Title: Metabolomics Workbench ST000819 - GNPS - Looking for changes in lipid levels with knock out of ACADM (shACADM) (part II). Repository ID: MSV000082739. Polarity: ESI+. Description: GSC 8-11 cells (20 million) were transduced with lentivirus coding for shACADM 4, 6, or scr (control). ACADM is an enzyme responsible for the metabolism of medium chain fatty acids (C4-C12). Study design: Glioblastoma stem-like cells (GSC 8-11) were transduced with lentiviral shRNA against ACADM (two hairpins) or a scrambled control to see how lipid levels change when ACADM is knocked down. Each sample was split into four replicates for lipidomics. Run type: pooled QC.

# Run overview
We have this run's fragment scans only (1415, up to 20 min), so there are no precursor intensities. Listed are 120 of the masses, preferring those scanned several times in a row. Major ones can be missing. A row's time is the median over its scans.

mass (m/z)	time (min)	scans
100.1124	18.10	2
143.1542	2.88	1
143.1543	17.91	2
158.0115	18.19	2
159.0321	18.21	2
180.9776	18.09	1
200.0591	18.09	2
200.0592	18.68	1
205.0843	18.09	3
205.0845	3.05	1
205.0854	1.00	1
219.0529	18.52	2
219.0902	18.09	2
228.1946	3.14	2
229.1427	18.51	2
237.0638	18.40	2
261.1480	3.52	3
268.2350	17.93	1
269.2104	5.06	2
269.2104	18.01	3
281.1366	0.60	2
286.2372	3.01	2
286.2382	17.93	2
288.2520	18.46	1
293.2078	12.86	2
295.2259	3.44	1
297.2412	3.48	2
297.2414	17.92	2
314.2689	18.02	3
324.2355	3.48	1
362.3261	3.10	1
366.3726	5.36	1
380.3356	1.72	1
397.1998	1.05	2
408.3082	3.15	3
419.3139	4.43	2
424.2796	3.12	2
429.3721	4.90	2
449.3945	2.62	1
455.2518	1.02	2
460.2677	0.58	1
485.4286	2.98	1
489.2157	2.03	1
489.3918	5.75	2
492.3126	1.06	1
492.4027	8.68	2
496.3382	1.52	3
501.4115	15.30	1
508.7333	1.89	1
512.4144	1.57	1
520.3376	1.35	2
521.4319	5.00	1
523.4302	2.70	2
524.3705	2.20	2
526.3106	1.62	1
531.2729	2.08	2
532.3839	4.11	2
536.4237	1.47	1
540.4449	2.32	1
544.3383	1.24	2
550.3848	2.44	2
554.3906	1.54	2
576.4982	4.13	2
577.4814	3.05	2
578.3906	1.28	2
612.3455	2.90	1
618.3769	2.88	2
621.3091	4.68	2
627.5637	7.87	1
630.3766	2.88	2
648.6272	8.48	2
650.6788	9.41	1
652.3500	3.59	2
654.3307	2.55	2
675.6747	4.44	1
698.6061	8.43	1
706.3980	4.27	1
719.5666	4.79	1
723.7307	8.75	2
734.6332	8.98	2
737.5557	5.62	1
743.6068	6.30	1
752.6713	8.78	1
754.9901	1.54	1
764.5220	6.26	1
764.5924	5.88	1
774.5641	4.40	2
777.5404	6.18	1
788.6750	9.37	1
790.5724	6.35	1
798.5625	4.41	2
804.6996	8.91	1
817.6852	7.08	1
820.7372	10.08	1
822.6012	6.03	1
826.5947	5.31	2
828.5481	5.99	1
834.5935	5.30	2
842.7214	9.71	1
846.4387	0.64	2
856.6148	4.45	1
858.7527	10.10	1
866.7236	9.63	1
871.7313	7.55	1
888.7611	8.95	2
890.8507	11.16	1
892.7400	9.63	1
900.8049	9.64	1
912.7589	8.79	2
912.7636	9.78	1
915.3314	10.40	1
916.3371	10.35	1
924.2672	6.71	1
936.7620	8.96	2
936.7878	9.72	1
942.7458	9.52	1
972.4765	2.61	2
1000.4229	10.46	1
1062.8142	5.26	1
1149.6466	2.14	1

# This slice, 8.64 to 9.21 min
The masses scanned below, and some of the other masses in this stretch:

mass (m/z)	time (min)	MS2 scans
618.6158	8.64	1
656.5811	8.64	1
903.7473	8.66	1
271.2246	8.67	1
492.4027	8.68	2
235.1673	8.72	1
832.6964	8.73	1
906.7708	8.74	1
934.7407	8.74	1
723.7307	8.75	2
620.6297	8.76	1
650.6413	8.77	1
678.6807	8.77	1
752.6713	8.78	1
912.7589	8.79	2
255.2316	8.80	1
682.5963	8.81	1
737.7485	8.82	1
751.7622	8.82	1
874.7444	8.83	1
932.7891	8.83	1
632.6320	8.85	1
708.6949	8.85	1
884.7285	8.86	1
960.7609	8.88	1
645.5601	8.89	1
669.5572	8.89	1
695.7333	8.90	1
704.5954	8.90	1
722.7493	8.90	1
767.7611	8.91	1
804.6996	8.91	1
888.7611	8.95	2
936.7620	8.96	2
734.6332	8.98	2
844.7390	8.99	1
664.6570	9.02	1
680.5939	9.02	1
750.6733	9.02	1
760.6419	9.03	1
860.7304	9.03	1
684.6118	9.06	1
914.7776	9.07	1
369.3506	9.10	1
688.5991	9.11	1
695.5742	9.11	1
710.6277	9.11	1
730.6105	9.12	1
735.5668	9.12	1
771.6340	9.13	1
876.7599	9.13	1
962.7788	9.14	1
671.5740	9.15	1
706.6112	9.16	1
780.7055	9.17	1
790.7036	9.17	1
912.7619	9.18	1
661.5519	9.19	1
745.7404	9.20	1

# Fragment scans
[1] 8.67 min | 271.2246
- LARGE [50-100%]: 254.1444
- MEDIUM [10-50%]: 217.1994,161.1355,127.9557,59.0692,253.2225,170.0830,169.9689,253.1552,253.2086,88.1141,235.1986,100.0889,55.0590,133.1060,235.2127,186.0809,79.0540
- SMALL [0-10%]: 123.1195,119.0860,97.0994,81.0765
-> Formula: undetermined. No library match.

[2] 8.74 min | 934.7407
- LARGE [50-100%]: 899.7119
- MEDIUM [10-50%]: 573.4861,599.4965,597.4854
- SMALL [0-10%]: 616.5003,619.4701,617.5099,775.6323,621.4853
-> Ion formula probably C57H101NNaO7+. Another ion of the same compound would help confirm this. Confidence 0.89.
Peak formulas, by exact mass:
  617.5099: C37H70NaO5+
  619.4701: C39H64NaO4+

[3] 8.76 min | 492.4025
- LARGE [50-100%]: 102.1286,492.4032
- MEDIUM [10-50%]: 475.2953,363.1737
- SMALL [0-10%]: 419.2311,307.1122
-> Low-mass fragments fit 102.1286 C6H16N+. Formula candidates: C30H54NO4+, score 0.15. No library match.

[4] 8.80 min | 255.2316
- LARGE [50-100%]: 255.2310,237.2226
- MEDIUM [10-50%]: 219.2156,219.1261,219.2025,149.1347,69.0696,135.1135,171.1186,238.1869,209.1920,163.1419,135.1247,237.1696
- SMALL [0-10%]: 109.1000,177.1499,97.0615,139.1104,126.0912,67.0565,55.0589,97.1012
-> Composition C16H31O2+; not identified further.

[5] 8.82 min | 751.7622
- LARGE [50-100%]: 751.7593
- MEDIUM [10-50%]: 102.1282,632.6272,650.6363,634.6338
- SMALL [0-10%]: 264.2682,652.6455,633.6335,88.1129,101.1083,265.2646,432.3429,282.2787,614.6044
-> Low-mass fragments fit 102.1282 C6H16N+, 101.1083 C5H13N2+, 88.1129 C5H14N+. Formula: undetermined. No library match.

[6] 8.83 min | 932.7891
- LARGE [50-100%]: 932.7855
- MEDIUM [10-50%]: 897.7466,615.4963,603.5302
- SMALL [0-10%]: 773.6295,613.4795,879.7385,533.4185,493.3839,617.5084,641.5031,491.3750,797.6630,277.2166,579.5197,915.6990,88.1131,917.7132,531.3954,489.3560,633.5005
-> Composition C57H106NO8+; not identified further.

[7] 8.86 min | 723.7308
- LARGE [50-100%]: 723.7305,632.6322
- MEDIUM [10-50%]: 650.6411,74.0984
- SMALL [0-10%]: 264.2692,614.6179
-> Formula candidates: C46H95N2O3+, score 0.16. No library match.

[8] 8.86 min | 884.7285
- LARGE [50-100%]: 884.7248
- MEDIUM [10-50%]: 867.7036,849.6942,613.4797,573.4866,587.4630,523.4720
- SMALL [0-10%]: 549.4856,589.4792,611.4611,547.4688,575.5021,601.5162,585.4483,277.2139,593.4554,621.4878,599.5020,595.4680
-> Losses from the precursor: NH3 to 867.7036, H2O + NH3 to 849.6942. Formula: undetermined. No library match.

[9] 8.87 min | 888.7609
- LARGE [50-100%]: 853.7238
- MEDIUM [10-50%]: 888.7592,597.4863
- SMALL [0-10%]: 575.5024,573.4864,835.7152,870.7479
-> C55H102NO7+; most likely C55H98O7 as [M+NH4]+. No structure assigned. Confidence 0.99. Class: Glycerolipids.
Peak formulas, by exact mass:
  573.4864: C37H65O4+
  575.5024: C37H67O4+
  835.7152: C55H95O5+
  853.7238: C55H97O6+
  888.7592: precursor

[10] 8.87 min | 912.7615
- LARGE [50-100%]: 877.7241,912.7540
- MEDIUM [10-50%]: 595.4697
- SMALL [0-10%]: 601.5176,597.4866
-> Losses from the precursor: H2O + NH3 to 877.7241. Formula: undetermined. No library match. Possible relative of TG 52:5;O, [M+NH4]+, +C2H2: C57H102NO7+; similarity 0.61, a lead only.

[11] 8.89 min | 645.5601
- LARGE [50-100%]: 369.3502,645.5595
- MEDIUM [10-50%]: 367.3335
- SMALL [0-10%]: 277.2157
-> A weak lead: CE 18:4, C45H72O2, [M+H]+. Confidence 0.60.
Peak formulas, by exact mass:
  277.2157: C18H29O2+
  369.3502: C27H45+
  645.5595: precursor

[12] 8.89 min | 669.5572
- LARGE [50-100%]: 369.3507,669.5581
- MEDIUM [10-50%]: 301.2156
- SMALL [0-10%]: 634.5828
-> [M+H]+ of C47H72O2; a weak lead is CC(C=CC1=C(C)CCCC1(C)C)=CC=CC(C)=CC(=O)OC1CCC2(C)C(=CCC3C2CCC2(C)C(C(C)CCCC(C)C)CCC32)C1 or something close to it. Confidence 0.51.
Peak formulas, by exact mass:
  301.2156: C20H29O2+
  369.3507: C27H45+
  669.5581: precursor
Possible structures for C47H72O2 [M+H]+ (probability):
  CC(C=CC1=C(C)CCCC1(C)C)=CC=CC(C)=CC(=O)OC1CCC2(C)C(=CCC3C2CCC2(C)C(C(C)CCCC(C)C)CCC32)C1: 0.26
  CC(C=CC1=C(C)CCCC1(C)C)=CC=CC(C)=CC(=O)OC1CCC2(C)C(=CCC3C4CC(C(C)CCCC(C)C)CC4(C)CCC32)C1: 0.11
  something else: 0.63

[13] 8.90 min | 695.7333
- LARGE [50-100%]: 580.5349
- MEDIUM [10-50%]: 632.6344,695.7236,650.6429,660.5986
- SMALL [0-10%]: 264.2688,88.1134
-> Likely inorganic or metal-containing ion. Confidence 0.80.

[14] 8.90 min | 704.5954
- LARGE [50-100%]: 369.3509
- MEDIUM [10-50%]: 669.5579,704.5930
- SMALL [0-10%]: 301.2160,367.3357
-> Lipid CE 20:5;O (C47H74O3, [M+NH4]+); chains and positions are not fixed. Confidence 0.94.
Peak formulas, by exact mass:
  301.2160: C20H29O2+
  367.3357: C27H43+
  369.3509: C27H45+
  669.5579: C47H73O2+
  704.5930: precursor

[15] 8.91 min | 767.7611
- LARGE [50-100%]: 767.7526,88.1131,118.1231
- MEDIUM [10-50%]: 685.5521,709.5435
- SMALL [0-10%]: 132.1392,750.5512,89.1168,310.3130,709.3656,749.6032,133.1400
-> Low-mass fragments fit 132.1392 C7H18NO+, 118.1231 C6H16NO+, 88.1131 C5H14N+. Formula: undetermined. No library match.

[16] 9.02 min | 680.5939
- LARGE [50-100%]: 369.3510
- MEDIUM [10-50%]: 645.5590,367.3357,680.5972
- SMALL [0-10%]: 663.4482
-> C45H78NO3+; most likely C45H74O3 as [M+NH4]+. No structure assigned. Confidence 0.99. Class: Steroids and steroid derivatives.
Peak formulas, by exact mass:
  367.3357: C27H43+
  369.3510: C27H45+
  645.5590: C45H73O2+
  680.5972: precursor

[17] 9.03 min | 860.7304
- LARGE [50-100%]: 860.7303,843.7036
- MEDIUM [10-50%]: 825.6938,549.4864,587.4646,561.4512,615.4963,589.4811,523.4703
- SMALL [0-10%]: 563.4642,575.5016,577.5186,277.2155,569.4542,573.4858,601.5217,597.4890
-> Ion formula probably C53H98NO7+.
Peak formulas, by exact mass:
  277.2155: C18H29O2+
  523.4703: C33H63O4+
  549.4864: C35H65O4+
  561.4512: C35H61O5+
  563.4642: C35H63O5+
  573.4858: C37H65O4+
  575.5016: C37H67O4+
  577.5186: C37H69O4+
  587.4646: C37H63O5+
  589.4811: C37H65O5+
  601.5217: C39H69O4+
  615.4963: C39H67O5+
  825.6938: C53H93O6+
  843.7036: C53H95O7+
  860.7303: precursor

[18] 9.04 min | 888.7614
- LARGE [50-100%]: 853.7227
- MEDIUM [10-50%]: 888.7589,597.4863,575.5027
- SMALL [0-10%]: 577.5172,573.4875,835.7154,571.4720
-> Composition C55H102NO7+; not identified further.

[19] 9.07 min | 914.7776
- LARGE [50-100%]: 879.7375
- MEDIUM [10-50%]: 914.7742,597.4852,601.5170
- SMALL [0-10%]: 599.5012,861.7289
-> Composition C57H104NO7+; not identified further.

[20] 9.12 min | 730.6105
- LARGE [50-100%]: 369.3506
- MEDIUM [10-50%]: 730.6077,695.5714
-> Likely the lipid CE 22:6;O (C49H76O3, [M+NH4]+). Confidence 0.85.
Peak formulas, by exact mass:
  369.3506: C27H45+
  730.6077: precursor

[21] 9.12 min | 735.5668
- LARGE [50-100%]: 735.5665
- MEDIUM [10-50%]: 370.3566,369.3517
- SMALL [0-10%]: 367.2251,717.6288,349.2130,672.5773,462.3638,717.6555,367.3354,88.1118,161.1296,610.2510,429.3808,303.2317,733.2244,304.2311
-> Comes out with scan 20, and together they fit one molecule, C49H76O3, as [M+NH4]+ there and [M+Na]+ here. Likely the lipid CE 22:6;O (C49H76O3, [M+Na]+). Another ion of the same compound would help confirm this. Confidence 0.79.
Peak formulas, by exact mass:
  303.2317: C20H31O2+
  349.2130: C22H30NaO2+
  735.5665: precursor

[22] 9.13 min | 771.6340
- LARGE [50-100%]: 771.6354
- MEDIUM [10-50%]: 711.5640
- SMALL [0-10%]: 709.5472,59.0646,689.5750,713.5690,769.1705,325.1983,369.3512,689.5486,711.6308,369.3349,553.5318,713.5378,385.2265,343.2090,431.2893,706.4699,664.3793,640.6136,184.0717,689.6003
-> Ion formula probably C51H83N2O3+. Another ion of the same compound would help confirm this.

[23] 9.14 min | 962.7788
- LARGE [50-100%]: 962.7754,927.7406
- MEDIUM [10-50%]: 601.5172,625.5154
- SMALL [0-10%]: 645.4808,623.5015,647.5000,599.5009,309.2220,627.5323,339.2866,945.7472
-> Ion formula probably C59H105NNaO7+. Another ion of the same compound would help confirm this. Confidence 0.55.
Peak formulas, by exact mass:
  309.2220: C22H29O+
  339.2866: C19H40NaO3+
  625.5154: C39H70NaO4+
  647.5000: C41H68NaO4+
  945.7472: C59H102NaO7+
  962.7754: precursor

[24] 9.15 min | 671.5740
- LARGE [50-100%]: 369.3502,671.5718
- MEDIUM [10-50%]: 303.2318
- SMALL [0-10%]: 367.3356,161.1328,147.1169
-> Likely the lipid CE 20:5 (C47H74O2, [M+H]+). Confidence 0.75.
Peak formulas, by exact mass:
  147.1169: C11H15+
  161.1328: C12H17+
  303.2318: C20H31O2+
  367.3356: C27H43+
  369.3502: C27H45+
  671.5718: precursor

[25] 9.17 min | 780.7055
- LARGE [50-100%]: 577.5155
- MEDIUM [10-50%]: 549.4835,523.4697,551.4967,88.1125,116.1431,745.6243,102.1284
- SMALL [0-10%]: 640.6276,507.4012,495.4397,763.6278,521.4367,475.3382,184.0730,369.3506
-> Composition C48H94NO6+; not identified further.

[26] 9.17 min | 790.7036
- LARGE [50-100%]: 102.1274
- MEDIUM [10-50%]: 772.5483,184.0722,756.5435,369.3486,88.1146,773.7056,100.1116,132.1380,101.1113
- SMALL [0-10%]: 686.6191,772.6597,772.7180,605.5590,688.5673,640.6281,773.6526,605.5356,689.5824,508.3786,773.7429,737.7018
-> Low-mass fragments fit 132.1380 C7H18NO+, 102.1274 C6H16N+, 100.1116 C6H14N+. Formula: undetermined. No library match.

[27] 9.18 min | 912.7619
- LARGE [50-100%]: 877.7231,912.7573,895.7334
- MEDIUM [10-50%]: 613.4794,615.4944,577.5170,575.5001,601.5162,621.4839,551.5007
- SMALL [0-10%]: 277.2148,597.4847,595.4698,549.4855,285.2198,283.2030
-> Formula: undetermined. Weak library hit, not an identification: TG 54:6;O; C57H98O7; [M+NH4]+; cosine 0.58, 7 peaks.

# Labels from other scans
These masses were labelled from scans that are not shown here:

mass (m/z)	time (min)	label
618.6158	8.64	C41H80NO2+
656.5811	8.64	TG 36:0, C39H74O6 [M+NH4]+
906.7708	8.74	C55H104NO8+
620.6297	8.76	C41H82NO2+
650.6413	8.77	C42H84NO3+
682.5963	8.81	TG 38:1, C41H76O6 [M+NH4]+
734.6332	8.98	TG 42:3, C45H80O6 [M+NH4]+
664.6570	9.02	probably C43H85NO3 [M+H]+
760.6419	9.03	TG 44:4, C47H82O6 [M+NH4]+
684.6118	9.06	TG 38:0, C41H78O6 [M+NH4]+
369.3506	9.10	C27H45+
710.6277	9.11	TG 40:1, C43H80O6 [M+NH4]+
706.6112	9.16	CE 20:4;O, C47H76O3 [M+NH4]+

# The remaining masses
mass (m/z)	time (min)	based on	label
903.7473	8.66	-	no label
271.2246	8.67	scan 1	no label
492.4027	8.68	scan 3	no label
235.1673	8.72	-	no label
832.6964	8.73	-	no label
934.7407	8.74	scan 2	tentatively C57H101NNaO7+
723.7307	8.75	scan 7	no label
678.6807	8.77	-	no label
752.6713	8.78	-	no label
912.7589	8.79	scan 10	no label
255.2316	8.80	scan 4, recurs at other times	probably C16H31O2+ (perhaps background, or a peak's tail)
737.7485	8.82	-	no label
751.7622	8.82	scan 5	no label
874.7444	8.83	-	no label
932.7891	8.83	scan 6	probably C57H106NO8+
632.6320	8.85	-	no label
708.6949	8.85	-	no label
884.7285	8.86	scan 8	no label
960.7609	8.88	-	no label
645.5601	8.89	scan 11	tentatively CE 18:4, C45H72O2 [M+H]+
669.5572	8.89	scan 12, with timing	tentatively CC(C=CC1=C(C)CCCC1(C)C)=CC=CC(C)=CC(=O)OC1CCC2(C)C(=CCC3C2CCC2(C)C(C(C)CCCC(C)C)CCC32)C1 or an isomer, C47H72O2 [M+H]+, though it may just be [M+H-H2O]+ of the molecule that gives 704.5954 (CE 20:5;O)
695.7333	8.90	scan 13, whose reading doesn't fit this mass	no label
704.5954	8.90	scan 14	CE 20:5;O, C47H74O3 [M+NH4]+
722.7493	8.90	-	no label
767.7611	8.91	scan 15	no label
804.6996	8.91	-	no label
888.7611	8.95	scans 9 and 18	probably C55H98O7 [M+NH4]+
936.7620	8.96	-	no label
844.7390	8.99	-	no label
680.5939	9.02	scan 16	probably C45H74O3 [M+NH4]+
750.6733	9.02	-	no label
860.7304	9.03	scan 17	tentatively C53H98NO7+
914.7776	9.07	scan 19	probably C57H104NO7+
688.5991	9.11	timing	probably [M+NH4]+ of the molecule that gives 671.5740 (likely CE 20:5)
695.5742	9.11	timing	probably [M+H-H2O]+ of the molecule that gives 730.6105 (likely CE 22:6;O)
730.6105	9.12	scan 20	likely CE 22:6;O, C49H76O3 [M+NH4]+
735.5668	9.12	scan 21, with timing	probably [M+Na]+ of the molecule that gives 730.6105 (likely CE 22:6;O)
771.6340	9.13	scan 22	tentatively C51H83N2O3+
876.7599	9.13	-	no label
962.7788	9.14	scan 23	tentatively C59H105NNaO7+
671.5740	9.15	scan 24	likely CE 20:5, C47H74O2 [M+H]+
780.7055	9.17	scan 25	probably C48H94NO6+
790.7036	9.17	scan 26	no label
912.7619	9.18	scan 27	no label
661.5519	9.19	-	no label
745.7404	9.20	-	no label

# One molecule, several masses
- At 9.12 min, 3 masses probably come from one molecule, likely CE 22:6;O (C49H76O3): 730.6105 [M+NH4]+, 735.5668 [M+Na]+ and 695.5742 [M+H-H2O]+.
- At 9.15 min, 2 masses probably come from one molecule, likely CE 20:5 (C47H74O2): 671.5740 [M+H]+ and 688.5991 [M+NH4]+.